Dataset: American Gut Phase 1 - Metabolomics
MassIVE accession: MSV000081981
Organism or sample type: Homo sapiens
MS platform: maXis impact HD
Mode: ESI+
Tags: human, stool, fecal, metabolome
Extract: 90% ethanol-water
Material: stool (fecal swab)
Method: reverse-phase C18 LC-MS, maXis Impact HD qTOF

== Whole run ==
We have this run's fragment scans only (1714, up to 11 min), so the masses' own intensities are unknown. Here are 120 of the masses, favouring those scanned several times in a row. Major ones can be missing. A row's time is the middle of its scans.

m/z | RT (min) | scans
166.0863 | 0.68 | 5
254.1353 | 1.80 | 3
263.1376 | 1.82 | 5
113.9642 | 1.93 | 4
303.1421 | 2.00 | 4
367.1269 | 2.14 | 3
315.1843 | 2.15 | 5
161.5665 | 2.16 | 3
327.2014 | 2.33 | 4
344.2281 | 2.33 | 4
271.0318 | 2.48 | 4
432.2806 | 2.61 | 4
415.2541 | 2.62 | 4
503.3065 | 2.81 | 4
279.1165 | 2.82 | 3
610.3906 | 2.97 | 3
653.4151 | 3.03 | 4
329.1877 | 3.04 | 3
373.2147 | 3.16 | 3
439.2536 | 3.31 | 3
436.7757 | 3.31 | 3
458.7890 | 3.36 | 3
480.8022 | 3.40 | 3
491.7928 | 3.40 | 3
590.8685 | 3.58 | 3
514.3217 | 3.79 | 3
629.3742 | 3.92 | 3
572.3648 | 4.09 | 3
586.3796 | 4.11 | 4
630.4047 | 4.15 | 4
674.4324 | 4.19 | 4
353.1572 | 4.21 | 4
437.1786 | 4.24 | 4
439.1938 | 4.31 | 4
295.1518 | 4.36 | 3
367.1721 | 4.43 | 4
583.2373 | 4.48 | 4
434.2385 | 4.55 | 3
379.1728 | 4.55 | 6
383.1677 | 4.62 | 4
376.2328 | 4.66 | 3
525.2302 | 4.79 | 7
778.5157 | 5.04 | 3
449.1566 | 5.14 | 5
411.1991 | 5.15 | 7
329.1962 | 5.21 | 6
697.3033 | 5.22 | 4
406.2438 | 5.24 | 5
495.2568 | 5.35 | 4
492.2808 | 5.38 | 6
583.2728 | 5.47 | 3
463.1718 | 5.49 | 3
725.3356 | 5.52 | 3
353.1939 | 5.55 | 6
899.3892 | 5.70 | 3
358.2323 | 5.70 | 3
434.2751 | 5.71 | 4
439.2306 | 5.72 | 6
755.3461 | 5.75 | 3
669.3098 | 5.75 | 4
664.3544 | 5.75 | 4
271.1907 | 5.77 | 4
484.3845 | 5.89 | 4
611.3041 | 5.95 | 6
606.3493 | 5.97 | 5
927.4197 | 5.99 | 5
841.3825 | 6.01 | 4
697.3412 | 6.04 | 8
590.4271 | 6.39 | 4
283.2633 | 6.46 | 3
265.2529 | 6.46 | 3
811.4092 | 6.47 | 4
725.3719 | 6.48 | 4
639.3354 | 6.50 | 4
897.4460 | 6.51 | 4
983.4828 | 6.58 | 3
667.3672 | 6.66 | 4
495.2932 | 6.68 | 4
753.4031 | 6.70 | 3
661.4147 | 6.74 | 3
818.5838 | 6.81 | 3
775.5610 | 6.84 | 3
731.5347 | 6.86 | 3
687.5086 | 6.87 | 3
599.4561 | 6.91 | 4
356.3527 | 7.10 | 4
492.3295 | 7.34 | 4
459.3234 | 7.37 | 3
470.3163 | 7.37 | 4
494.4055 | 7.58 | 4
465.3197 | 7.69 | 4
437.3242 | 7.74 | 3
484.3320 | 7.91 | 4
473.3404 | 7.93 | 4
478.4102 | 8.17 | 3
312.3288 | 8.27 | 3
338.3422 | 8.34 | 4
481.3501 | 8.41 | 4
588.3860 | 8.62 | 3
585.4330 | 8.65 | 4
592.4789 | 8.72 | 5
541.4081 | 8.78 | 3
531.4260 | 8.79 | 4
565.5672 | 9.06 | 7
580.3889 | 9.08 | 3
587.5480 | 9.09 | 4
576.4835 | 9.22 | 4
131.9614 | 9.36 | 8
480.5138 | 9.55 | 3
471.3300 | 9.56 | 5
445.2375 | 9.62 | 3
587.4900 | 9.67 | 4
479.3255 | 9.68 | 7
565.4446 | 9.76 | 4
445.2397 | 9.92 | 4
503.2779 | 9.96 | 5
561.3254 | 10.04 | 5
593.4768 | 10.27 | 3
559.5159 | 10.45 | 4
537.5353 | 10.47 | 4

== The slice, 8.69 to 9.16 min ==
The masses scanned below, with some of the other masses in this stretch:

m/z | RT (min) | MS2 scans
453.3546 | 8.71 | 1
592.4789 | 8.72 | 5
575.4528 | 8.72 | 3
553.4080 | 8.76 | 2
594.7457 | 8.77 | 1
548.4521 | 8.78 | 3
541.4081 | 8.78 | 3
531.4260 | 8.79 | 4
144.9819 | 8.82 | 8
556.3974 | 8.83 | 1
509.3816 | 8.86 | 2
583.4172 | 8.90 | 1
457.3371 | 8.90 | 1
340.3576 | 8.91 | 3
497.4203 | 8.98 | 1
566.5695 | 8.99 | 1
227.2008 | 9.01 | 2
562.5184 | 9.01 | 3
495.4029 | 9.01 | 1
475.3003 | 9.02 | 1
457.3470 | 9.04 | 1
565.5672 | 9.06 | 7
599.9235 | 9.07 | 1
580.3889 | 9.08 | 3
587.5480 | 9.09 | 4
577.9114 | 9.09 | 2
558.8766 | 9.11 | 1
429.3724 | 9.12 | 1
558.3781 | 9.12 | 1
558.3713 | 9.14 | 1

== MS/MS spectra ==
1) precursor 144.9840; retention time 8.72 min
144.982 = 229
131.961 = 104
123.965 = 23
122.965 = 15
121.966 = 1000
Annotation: Ion formula probably C5H2N2NaS+. This spectrum alone may not be enough to confirm it. Much of the strong signal is not assigned to this ion.

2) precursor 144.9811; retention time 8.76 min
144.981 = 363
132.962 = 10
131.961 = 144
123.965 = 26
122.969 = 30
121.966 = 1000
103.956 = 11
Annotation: Likely inorganic or metal-containing ion.

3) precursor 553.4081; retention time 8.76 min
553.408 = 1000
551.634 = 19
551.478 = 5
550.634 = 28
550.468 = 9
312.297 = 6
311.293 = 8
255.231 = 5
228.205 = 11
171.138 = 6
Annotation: Ion formula probably C30H58NaO7+. This scan alone may not settle the call.

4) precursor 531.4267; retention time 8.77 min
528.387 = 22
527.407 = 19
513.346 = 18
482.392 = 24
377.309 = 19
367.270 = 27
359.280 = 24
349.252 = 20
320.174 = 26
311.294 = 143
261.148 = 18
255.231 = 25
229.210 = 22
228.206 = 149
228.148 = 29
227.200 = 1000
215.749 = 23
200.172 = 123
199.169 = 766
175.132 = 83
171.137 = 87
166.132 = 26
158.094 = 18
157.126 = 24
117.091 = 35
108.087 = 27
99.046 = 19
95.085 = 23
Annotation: Ion formula probably C30H59O7+. This scan alone may not settle the call.
Fragment ions: 171.137 C10H19O2+; 175.132 C9H19O3+; 199.169 C12H23O2+; 227.200 C14H27O2+; 311.294 C20H39O2+

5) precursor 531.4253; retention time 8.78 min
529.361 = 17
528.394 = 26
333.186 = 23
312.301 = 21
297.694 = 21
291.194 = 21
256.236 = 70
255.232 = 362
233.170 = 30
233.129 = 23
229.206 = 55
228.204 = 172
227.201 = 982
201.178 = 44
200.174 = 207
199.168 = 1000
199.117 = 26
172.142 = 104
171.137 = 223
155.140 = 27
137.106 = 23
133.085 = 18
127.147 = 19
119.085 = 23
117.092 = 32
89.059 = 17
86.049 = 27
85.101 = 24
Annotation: Ion formula C30H59O7+; adduct and structure open. This scan alone may not settle the call.
Chance of each structure for C30H58O7 [M+H]+: CCCCCCCCC(=O)OCC(C)OCC(C)OCC(C)OCC(C)OC(=O)CCCCCCCC 7%; CC(C)CCCCCC(=O)OCC(C)OCC(C)OCC(C)OCC(C)OC(=O)CCCCCC(C)C 4%; other 89%
Fragment ions: 171.137 C10H19O2+; 199.168 C12H23O2+; 227.201 C14H27O2+; 255.232 C16H31O2+

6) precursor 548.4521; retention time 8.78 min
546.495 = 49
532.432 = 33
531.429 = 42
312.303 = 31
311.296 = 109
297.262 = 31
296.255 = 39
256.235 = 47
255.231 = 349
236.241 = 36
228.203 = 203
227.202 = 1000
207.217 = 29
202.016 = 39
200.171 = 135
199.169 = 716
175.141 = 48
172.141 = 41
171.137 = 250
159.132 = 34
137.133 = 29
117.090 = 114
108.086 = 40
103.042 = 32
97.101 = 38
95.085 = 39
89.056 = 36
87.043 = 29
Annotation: Ion formula C30H62NO7+; adduct and structure open. This scan alone may not settle the call.

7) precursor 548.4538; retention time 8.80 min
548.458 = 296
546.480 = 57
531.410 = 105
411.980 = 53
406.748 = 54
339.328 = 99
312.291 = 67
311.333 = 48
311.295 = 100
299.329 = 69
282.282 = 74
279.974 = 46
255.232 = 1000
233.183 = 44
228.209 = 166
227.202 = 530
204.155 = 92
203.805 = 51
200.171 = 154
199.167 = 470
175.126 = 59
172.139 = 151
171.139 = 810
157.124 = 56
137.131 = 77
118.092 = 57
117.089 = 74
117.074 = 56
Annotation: Ion formula probably C30H62NO7+. This scan alone may not settle the call.
Fragment ions: 137.131 C10H17+; 171.139 C10H19O2+; 255.232 C16H31O2+; 299.329 C20H43O+; 311.295 C20H39O2+; 548.458 precursor

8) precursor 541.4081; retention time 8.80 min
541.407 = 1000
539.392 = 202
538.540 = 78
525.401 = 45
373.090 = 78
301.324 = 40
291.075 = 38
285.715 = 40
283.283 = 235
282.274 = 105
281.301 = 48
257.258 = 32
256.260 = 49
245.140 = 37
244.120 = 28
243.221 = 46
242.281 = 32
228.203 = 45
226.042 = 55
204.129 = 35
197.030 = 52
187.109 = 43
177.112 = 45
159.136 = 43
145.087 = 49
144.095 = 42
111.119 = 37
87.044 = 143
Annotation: Small ions: 145.087 C7H13O3+, 87.044 C4H7O2+. No confident formula. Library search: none.

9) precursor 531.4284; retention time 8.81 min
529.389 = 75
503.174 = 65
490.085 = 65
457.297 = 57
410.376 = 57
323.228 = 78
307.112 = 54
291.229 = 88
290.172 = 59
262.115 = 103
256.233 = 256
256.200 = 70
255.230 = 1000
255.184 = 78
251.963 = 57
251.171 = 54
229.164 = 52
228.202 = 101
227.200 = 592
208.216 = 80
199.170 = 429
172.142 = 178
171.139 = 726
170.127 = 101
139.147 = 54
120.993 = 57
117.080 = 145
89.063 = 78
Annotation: Ion formula C30H59O7+; adduct and structure open. This scan alone may not settle the call.
Fragment ions: 139.147 C10H19+; 199.170 C12H23O2+; 227.200 C14H27O2+; 255.230 C16H31O2+

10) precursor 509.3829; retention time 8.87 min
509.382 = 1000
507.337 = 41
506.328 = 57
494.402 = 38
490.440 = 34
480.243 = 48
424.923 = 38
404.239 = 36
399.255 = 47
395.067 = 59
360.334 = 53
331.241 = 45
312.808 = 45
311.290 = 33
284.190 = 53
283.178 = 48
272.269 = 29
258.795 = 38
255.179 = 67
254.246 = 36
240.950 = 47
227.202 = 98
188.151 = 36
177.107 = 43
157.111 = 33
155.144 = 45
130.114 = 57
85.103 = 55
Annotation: Ion formula probably C30H53O6+. This scan alone may not settle the call.

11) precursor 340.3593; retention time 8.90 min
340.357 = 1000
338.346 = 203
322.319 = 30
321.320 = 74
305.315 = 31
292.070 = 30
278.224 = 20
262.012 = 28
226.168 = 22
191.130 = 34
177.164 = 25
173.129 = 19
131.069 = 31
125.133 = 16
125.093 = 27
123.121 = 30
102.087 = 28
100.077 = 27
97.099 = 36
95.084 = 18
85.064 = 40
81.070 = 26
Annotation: Ion formula C22H46NO+; adduct and structure open. This scan alone may not settle the call.

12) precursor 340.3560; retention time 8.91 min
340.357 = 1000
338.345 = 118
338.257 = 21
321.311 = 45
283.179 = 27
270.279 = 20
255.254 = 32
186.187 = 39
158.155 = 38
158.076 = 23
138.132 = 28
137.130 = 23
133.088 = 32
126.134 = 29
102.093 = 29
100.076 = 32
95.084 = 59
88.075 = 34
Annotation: Ion formula probably C22H46NO+. This scan alone may not settle the call.

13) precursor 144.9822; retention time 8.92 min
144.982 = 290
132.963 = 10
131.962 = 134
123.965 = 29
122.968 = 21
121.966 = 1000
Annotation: Likely inorganic or metal-containing ion.

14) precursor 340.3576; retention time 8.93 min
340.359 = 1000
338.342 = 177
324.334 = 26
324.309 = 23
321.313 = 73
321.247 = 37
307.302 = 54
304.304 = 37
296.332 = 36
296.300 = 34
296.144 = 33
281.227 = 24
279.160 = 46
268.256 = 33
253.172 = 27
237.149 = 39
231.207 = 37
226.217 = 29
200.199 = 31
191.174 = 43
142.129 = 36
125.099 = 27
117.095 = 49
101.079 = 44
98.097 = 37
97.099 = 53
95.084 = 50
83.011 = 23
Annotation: Ion formula probably C22H46NO+.

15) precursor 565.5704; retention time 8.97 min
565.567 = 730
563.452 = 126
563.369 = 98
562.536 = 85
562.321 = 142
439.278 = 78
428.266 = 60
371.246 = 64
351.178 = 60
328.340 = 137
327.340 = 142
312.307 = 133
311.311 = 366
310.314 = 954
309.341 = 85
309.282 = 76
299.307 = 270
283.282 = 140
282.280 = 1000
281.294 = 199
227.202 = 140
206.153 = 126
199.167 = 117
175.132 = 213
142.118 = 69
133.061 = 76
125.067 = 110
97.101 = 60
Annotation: Ion formula probably C36H73N2O2+. This scan alone may not settle the call.

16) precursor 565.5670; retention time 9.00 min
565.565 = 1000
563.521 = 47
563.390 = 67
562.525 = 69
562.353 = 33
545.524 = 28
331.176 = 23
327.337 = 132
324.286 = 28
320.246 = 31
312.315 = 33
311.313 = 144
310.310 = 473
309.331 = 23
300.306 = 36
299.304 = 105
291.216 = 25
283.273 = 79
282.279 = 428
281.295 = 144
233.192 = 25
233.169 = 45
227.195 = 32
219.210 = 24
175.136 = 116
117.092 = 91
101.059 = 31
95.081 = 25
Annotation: Ion C36H73N2O2+, likely [M+H]+ of C36H72N2O2; structure open.
Chance of each structure for C36H72N2O2 [M+H]+: N-[2-(hexadecanoylamino)ethyl]octadecanamide, CCCCCCCCCCCCCCCCCC(=O)NCCNC(=O)CCCCCCCCCCCCCCC 20%; N-[4-(hexadecanoylamino)butyl]hexadecanamide, CCCCCCCCCCCCCCCC(=O)NCCCCNC(=O)CCCCCCCCCCCCCCC 14%; other 66%
Fragment ions: 101.059 C5H9O2+; 117.092 C6H13O2+; 175.136 C12H17N+•; 219.210 C16H27+; 281.295 C18H37N2+; 282.279 C18H36NO+; 283.273 C17H35N2O+; 299.304 C18H39N2O+; 310.310 C20H40NO+; 327.337 C20H43N2O+; 565.565 precursor

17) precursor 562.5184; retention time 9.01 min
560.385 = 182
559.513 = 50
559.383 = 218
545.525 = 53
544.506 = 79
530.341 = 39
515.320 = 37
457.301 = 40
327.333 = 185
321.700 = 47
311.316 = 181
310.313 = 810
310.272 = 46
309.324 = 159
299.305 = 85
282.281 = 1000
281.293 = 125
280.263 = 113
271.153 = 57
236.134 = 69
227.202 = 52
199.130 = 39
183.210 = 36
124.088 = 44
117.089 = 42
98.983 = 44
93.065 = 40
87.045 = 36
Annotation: Ion formula C36H68NO3+; adduct and structure open. This scan alone may not settle the call.

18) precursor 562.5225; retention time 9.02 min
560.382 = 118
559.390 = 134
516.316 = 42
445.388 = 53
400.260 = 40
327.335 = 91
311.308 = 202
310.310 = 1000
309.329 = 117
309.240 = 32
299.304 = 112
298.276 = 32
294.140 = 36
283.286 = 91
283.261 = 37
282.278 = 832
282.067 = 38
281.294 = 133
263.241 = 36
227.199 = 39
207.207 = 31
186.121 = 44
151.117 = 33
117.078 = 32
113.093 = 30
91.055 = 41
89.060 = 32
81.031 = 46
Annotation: Tentatively the lipid Cer 36:3;O2 (C36H67NO3, [M+H]+). This scan alone may not settle the call.
Fragment ions: 91.055 C7H7+; 282.278 C18H36NO+; 310.310 C20H40NO+

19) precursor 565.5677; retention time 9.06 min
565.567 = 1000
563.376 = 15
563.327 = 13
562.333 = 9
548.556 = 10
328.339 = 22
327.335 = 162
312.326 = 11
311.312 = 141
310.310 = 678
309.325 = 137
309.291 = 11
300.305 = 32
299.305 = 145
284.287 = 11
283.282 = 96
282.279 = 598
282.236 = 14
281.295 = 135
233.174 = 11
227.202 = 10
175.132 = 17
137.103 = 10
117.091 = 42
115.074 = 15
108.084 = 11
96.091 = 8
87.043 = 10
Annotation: [M+H]+ of C36H72N2O2; probably N-[2-(hexadecanoylamino)ethyl]octadecanamide, CCCCCCCCCCCCCCCCCC(=O)NCCNC(=O)CCCCCCCCCCCCCCC or a near isomer. Likely class: Fatty Acyls.
Fragment ions: 117.091 C6H13O2+; 281.295 C18H37N2+; 282.279 C18H36NO+; 299.305 C18H39N2O+; 309.325 C20H41N2+; 310.310 C20H40NO+; 327.335 C20H43N2O+; 565.567 precursor

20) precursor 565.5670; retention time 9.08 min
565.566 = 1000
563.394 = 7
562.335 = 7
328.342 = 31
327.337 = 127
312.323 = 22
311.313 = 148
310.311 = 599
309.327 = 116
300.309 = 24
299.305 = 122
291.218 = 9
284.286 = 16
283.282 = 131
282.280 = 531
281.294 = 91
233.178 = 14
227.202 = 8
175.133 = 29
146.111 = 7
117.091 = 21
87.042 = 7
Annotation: [M+H]+ of C36H72N2O2; probably N-[2-(hexadecanoylamino)ethyl]octadecanamide, CCCCCCCCCCCCCCCCCC(=O)NCCNC(=O)CCCCCCCCCCCCCCC or a near isomer. Likely class: Fatty Acyls.
Fragment ions: 281.294 C18H37N2+; 282.280 C18H36NO+; 299.305 C18H39N2O+; 309.327 C20H41N2+; 310.311 C20H40NO+; 327.337 C20H43N2O+; 565.566 precursor

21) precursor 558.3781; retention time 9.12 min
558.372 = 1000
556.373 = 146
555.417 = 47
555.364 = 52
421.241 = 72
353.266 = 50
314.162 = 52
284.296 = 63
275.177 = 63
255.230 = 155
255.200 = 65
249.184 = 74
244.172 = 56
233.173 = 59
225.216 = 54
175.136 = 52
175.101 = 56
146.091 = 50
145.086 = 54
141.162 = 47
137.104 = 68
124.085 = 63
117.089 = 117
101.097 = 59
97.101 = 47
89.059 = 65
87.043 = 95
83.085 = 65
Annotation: Small ions: 145.086 C7H13O3+, 97.101 C7H13+, 89.059 C4H9O2+, 83.085 C6H11+. Commonly read as 89.059 (polyethylene glycol unit), though other structures fit. No confident formula. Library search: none.

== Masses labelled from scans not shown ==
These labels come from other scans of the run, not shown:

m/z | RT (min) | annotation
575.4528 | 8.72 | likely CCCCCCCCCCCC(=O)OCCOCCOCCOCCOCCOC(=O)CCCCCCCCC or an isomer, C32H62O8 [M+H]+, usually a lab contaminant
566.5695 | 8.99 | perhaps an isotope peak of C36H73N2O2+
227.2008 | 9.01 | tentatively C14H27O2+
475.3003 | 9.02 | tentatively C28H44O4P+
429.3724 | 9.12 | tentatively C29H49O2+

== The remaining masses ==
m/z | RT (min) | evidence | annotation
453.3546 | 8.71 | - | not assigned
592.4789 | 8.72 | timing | probably [M+NH4]+ of the molecule that gives 575.4528 (C32H62O8), usually a lab contaminant
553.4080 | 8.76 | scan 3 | tentatively C30H58NaO7+
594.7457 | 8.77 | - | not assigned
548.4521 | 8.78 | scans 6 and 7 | probably C30H62NO7+
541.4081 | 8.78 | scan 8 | not assigned
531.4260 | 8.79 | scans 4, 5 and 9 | tentatively C30H59O7+
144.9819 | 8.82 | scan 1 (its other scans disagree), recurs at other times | tentatively C5H2N2NaS+ (the spectrum may be mixed) (perhaps background, or a peak's tail)
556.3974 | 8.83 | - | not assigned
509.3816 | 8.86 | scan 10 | tentatively C30H53O6+
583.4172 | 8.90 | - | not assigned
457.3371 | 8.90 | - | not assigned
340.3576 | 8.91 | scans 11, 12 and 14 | probably C22H46NO+
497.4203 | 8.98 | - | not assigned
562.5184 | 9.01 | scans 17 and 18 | tentatively Cer 36:3;O2, C36H67NO3 [M+H]+
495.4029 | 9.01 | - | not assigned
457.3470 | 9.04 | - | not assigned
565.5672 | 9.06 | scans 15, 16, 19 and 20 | likely N-[2-(hexadecanoylamino)ethyl]octadecanamide or an isomer, C36H72N2O2 [M+H]+, usually a lab contaminant
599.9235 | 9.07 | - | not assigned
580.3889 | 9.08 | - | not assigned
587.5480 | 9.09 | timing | probably [M+Na]+ of the molecule that gives 565.5672 (likely N-[2-(hexadecanoylamino)ethyl]octadecanamide or an isomer), usually a lab contaminant
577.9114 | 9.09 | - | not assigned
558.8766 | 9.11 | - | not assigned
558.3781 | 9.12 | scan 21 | not assigned
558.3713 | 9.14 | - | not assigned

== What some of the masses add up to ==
- At 8.72 min, 2 masses probably come from one molecule, likely CCCCCCCCCCCC(=O)OCCOCCOCCOCCOCCOC(=O)CCCCCCCCC or an isomer (C32H62O8), usually a lab contaminant: 575.4528 [M+H]+ and 592.4789 [M+NH4]+.
- At 9.06 min, 2 masses probably come from one molecule, likely N-[2-(hexadecanoylamino)ethyl]octadecanamide or an isomer (C36H72N2O2), usually a lab contaminant: 565.5672 [M+H]+ and 587.5480 [M+Na]+.